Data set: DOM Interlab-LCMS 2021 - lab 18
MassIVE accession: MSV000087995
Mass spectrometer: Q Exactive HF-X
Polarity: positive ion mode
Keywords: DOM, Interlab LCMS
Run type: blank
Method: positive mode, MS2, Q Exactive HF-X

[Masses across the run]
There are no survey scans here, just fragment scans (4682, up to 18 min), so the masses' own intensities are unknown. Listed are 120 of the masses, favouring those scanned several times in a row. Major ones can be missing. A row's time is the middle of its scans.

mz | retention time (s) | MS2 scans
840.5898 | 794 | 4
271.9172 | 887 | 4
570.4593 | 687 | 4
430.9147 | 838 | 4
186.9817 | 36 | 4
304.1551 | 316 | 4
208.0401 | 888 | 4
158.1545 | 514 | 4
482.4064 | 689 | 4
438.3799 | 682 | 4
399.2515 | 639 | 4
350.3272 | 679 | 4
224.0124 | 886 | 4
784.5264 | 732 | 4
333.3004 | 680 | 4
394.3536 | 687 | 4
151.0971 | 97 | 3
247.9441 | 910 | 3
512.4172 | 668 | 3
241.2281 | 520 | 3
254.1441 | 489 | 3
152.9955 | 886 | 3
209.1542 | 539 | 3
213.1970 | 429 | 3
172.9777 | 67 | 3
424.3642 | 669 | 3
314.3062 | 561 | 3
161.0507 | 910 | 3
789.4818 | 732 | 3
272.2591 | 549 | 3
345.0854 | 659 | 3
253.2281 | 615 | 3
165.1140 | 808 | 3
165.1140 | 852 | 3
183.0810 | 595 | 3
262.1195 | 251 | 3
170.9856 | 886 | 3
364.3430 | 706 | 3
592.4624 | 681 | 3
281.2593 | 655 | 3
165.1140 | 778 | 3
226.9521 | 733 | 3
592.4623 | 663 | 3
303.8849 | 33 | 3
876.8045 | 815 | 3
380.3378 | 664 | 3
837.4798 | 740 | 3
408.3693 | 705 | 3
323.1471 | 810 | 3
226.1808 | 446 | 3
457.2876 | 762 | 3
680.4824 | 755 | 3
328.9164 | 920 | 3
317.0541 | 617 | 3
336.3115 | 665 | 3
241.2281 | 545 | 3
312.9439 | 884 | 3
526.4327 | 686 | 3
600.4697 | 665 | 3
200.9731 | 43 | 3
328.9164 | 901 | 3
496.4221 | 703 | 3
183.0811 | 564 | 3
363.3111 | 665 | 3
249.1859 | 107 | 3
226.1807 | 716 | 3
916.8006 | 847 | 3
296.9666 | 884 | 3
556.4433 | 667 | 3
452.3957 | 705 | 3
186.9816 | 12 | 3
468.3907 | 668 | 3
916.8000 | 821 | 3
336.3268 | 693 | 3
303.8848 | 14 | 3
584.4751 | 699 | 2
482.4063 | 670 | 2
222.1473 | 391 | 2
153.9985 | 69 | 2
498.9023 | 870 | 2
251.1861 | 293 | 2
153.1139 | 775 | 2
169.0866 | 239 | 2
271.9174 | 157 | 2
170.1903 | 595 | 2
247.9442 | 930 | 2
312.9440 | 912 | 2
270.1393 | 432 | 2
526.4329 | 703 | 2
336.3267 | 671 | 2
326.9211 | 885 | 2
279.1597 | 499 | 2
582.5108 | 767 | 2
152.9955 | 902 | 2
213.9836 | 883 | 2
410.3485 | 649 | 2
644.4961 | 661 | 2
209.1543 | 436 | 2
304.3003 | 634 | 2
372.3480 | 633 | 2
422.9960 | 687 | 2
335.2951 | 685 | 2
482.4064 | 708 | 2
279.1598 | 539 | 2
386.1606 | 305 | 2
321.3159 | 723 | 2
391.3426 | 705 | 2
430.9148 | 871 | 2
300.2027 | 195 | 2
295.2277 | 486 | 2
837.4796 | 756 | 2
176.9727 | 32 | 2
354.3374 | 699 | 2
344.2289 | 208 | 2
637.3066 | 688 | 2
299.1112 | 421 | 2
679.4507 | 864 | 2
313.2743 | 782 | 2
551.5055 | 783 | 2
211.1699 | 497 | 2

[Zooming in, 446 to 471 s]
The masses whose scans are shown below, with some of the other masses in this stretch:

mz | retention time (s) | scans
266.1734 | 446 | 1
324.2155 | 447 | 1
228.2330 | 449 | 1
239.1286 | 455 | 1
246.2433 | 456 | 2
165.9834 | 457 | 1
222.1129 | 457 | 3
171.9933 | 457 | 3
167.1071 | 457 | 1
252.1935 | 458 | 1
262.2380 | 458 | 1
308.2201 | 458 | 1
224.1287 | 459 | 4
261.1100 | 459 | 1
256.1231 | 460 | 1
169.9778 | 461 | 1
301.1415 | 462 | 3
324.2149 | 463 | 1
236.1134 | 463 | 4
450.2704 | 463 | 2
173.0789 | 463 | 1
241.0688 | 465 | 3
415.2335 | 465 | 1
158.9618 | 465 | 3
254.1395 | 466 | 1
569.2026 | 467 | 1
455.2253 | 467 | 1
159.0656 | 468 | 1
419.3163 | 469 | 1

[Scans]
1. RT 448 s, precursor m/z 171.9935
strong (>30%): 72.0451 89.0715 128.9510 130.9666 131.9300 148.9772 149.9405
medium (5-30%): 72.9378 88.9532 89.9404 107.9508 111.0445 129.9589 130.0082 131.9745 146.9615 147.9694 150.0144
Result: Reads as iron adduct ion (FeC4H8N2O2+).

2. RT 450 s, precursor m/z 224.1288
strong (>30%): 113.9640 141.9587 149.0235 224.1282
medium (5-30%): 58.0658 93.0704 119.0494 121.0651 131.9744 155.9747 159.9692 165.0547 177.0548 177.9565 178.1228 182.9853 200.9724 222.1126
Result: Best ion formula, uncertain: C12H18NO3+. This spectrum alone may not be enough to confirm it.

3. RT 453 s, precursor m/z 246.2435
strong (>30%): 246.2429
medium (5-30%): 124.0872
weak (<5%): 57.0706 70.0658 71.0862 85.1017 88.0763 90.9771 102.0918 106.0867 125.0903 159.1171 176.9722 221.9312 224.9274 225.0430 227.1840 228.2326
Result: Best ion formula, uncertain: C14H32NO2+. A better scan would help confirm this.

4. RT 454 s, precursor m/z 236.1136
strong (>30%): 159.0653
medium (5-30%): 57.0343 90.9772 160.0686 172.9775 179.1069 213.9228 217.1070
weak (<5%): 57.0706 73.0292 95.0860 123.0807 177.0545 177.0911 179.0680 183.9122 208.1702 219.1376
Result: Tentatively triacetin, CC(=O)OCC(COC(C)=O)OC(C)=O or a related isomer (C9H14O6, [M+NH4]+).
Structure candidates for C9H14O6 [M+NH4]+, most likely first:
  triacetin, CC(=O)OCC(COC(C)=O)OC(C)=O 45%
  something else 55%
Annotated peaks:
  159.0653 C7H11O4+ loss of C2H7NO2
  73.0292 C3H5O2+
  57.0343 C3H5O+

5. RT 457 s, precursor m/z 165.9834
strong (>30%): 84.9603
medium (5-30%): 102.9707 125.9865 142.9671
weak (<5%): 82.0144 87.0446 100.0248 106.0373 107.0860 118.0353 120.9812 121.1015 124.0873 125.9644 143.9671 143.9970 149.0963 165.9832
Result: Reads as inorganic or metal-containing ion.

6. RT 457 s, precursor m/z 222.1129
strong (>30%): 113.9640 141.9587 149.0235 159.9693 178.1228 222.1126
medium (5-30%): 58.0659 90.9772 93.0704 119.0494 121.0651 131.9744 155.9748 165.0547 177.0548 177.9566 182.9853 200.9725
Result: The ion is C12H16NO3+. A better scan would help confirm this.
Structure candidates for C12H16NO3 [M]+, most likely first:
  C[N+](C)(C)CC(=O)c1ccc(C(=O)O)cc1 (in silico) 9%
  [2-(1,3-benzodioxol-5-yl)-2-oxoethyl]-trimethylazanium, C[N+](C)(C)CC(=O)c1ccc2c(c1)OCO2 3%
  something else 88%
Annotated peaks:
  222.1126 precursor
  178.1228 C11H16NO+ loss of CO2
  177.0548 C10H9O3+ loss of C2H7N
  165.0547 C9H9O3+ loss of C3H7N
  149.0235 C8H5O3+ loss of C4H11N
  121.0651 C8H9O+
  119.0494 C8H7O+
  93.0704 C7H9+
  58.0659 C3H8N+

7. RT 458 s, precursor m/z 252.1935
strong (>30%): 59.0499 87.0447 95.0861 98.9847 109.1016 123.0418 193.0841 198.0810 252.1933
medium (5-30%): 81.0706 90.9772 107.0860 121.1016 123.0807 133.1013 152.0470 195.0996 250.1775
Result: Low-mass fragments fit 87.0447 C4H7O2+, 59.0499 C3H7O+.

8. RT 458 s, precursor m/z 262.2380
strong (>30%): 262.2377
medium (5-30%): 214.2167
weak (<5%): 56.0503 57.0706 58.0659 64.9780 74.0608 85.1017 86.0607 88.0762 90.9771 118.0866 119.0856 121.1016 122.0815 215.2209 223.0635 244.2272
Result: Tentatively N,N-bis(2-hydroxyethyl)decan-1-amine oxide, CCCCCCCCCC[N+]([O-])(CCO)CCO or a related isomer (C14H31NO3, [M+H]+).
Annotated peaks:
  262.2377 precursor
  244.2272 C14H30NO2+ loss of H2O
  214.2167 C13H28NO+ loss of CH4O2
  122.0815 C4H12NO3+
  118.0866 C5H12NO2+
  88.0762 C4H10NO+
  86.0607 C4H8NO+
  74.0608 C3H8NO+
  58.0659 C3H8N+
  56.0503 C3H6N+

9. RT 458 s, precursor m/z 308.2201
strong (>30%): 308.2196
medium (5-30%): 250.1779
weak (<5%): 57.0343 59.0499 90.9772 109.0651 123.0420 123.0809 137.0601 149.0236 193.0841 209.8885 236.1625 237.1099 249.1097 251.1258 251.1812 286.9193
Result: Best ion formula, uncertain: C16H31NNaO3+.
Structure candidates for C16H31NO3 [M+Na]+, most likely first:
  Gly-C14:0, CCCCCCCCCCCCCC(=O)NCC(=O)O 25%
  something else 75%
Annotated peaks:
  308.2196 precursor
  250.1779 C13H25NNaO2+ loss of C3H6O
  236.1625 C12H23NNaO2+ loss of C4H8O
  193.0841 C9H14NaO3+
  137.0601 C8H9O2+
  123.0809 C8H11O+
  123.0420 C5H8NaO2+
  109.0651 C7H9O+
  59.0499 C3H7O+
  57.0343 C3H5O+

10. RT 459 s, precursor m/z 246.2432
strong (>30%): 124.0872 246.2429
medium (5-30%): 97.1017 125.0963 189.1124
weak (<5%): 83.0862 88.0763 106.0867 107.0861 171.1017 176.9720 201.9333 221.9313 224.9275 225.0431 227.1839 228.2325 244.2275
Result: Best ion formula, uncertain: C14H32NO2+.

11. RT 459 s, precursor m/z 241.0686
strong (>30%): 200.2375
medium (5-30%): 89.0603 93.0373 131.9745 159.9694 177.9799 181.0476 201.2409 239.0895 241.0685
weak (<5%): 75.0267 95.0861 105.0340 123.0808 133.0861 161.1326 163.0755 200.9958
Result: C9H14NaO6+; most likely C9H14O6 as [M+Na]+. No structure assigned. Much of the strong signal is not assigned to this ion.

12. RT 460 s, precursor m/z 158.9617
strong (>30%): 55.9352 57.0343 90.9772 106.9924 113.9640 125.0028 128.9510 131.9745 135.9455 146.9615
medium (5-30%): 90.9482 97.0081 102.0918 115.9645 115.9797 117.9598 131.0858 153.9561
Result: Reads as salt cluster ion.

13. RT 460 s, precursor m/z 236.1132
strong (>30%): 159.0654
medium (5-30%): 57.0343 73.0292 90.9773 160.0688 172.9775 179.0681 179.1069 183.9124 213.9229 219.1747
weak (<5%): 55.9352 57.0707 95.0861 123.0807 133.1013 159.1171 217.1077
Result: Tentatively triacetin, CC(=O)OCC(COC(C)=O)OC(C)=O or a related isomer (C9H14O6, [M+NH4]+).
Structure candidates for C9H14O6 [M+NH4]+, most likely first:
  triacetin, CC(=O)OCC(COC(C)=O)OC(C)=O 45%
  something else 55%
Annotated peaks:
  159.0654 C7H11O4+ loss of C2H7NO2
  73.0292 C3H5O2+
  57.0707 C4H9+
  57.0343 C3H5O+

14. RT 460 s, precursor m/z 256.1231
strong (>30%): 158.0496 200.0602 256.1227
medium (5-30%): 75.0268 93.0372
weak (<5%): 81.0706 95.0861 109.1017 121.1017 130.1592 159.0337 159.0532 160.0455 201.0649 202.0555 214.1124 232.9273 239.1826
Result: Losses from the precursor: C4H8 to 200.0602.

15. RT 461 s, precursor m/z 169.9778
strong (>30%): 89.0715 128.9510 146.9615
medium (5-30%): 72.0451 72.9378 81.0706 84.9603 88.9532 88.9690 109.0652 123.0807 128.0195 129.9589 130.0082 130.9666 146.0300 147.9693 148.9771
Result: Reads as iron adduct ion (FeC4H6N2O2+).

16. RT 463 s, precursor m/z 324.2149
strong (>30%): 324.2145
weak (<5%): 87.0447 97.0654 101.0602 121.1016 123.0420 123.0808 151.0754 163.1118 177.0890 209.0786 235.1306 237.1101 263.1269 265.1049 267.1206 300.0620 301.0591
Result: Low-mass fragments fit 123.0808 C8H11O+, 121.1016 C9H13+, 101.0602 C5H9O2+, 97.0654 C6H9O+, 87.0447 C4H7O2+.

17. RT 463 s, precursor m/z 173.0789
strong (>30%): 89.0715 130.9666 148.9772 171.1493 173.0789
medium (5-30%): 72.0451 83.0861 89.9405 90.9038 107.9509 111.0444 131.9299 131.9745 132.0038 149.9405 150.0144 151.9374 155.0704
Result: Best ion formula, uncertain: C6H14NaO4+. This spectrum alone may not be enough to confirm it. Much of the strong signal is not assigned to this ion.

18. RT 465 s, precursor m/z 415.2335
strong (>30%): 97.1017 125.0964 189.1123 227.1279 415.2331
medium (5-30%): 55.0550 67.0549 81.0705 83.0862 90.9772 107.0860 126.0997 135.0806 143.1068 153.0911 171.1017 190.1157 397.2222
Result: The ion is C21H35O8+.
Annotated peaks:
  415.2331 precursor
  397.2222 C21H33O7+ loss of H2O
  227.1279 C12H19O4+
  189.1123 C9H17O4+
  171.1017 C9H15O3+
  153.0911 C9H13O2+
  143.1068 C8H15O2+
  135.0806 C9H11O+
  125.0964 C8H13O+
  107.0860 C8H11+
  97.1017 C7H13+
  83.0862 C6H11+
  81.0705 C6H9+
  67.0549 C5H7+
  55.0550 C4H7+

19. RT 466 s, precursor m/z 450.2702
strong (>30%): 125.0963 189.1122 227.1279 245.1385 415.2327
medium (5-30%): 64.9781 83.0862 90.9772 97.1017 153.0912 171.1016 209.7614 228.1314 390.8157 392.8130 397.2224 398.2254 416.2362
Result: Best ion formula, uncertain: C21H40NO9+.
Annotated peaks:
  415.2327 C21H35O8+ loss of H2O + NH3
  397.2224 C21H33O7+ loss of 2 H2O + NH3
  245.1385 C12H21O5+
  227.1279 C12H19O4+
  189.1122 C9H17O4+
  171.1016 C9H15O3+
  153.0912 C9H13O2+
  125.0963 C8H13O+
  97.1017 C7H13+
  83.0862 C6H11+

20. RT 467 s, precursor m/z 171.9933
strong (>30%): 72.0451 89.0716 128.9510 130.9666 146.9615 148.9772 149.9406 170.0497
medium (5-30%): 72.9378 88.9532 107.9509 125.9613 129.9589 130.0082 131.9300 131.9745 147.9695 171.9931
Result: Reads as iron adduct ion (FeC4H8N2O2+). A better scan would help confirm this.

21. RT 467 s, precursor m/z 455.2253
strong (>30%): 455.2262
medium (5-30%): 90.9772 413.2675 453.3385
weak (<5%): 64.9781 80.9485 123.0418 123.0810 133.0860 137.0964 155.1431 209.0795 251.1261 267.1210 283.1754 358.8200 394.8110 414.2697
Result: The ion is C21H36NaO9+. This ion alone may not settle the call.

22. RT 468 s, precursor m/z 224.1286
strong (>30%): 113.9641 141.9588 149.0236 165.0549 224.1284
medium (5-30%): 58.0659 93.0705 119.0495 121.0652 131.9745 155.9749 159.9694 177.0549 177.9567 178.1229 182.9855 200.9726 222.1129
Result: Best ion formula, uncertain: C12H18NO3+. This spectrum alone may not be enough to confirm it.

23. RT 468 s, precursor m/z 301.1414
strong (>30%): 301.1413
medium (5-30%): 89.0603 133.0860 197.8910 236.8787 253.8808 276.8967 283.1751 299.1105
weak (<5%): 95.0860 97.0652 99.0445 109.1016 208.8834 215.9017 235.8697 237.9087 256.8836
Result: The ion is C16H22NaO4+. This ion alone may not settle the call.

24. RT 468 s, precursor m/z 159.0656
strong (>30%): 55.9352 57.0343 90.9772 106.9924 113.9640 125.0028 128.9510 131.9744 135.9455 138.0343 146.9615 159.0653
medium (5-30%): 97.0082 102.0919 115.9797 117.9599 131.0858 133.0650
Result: The ion is C7H11O4+. May be an in-source fragment. Much of the strong signal is not assigned to this ion.

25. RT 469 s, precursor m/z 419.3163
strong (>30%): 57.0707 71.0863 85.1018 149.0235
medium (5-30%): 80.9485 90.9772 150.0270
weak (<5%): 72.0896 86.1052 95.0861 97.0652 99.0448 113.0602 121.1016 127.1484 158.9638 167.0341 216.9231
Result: C26H43O4+; most likely C26H42O4 as [M+H]+. No structure assigned. Likely class: Benzene and substituted derivatives.
Annotated peaks:
  149.0235 C8H5O3+
  85.1018 C6H13+
  71.0863 C5H11+
  57.0707 C4H9+

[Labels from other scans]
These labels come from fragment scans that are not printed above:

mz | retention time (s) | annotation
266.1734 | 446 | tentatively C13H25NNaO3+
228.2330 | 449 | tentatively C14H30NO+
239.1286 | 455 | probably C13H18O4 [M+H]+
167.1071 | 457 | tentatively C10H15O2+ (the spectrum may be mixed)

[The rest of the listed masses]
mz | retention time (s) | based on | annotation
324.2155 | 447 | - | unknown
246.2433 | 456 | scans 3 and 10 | tentatively C14H32NO2+
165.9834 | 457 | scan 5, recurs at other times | probably an inorganic or metal-containing ion (perhaps background, or a peak's tail)
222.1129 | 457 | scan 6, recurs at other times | probably C12H16NO3+ (perhaps background, or a peak's tail)
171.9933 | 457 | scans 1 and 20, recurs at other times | probably an iron adduct ion (perhaps background, or a peak's tail)
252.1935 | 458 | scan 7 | unknown
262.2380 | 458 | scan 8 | tentatively N,N-bis(2-hydroxyethyl)decan-1-amine oxide or an isomer, C14H31NO3 [M+H]+, usually a lab contaminant
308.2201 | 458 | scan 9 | tentatively C16H31NNaO3+
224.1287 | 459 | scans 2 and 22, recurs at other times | tentatively C12H18NO3+ (perhaps background, or a peak's tail)
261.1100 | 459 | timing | probably [M+Na]+ of the molecule that gives 239.1286 (C13H18O4)
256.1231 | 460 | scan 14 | unknown
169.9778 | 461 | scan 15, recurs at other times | probably an iron adduct ion (perhaps background, or a peak's tail)
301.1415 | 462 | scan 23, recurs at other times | probably C16H22NaO4+ (perhaps background, or a peak's tail)
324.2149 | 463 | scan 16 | unknown
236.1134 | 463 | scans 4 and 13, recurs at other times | tentatively triacetin or an isomer, C9H14O6 [M+NH4]+ (perhaps background, or a peak's tail)
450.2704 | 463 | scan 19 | tentatively C21H40NO9+
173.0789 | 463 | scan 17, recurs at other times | tentatively C6H14NaO4+ (the spectrum may be mixed) (perhaps background, or a peak's tail)
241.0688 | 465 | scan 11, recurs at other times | probably C9H14O6 [M+Na]+ (the spectrum may be mixed) (perhaps background, or a peak's tail)
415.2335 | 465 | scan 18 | C21H35O8+
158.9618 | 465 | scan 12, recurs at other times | probably a salt cluster ion (perhaps background, or a peak's tail)
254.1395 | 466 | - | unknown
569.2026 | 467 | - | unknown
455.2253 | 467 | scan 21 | probably C21H36NaO9+
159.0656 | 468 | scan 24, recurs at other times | probably C7H11O4+ (the spectrum may be mixed) (perhaps background, or a peak's tail)
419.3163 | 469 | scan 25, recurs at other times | probably C26H42O4 [M+H]+ (perhaps background, or a peak's tail)

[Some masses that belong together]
- At 455 s, 2 masses probably come from one molecule, C13H18O4: 239.1286 [M+H]+ and 261.1100 [M+Na]+.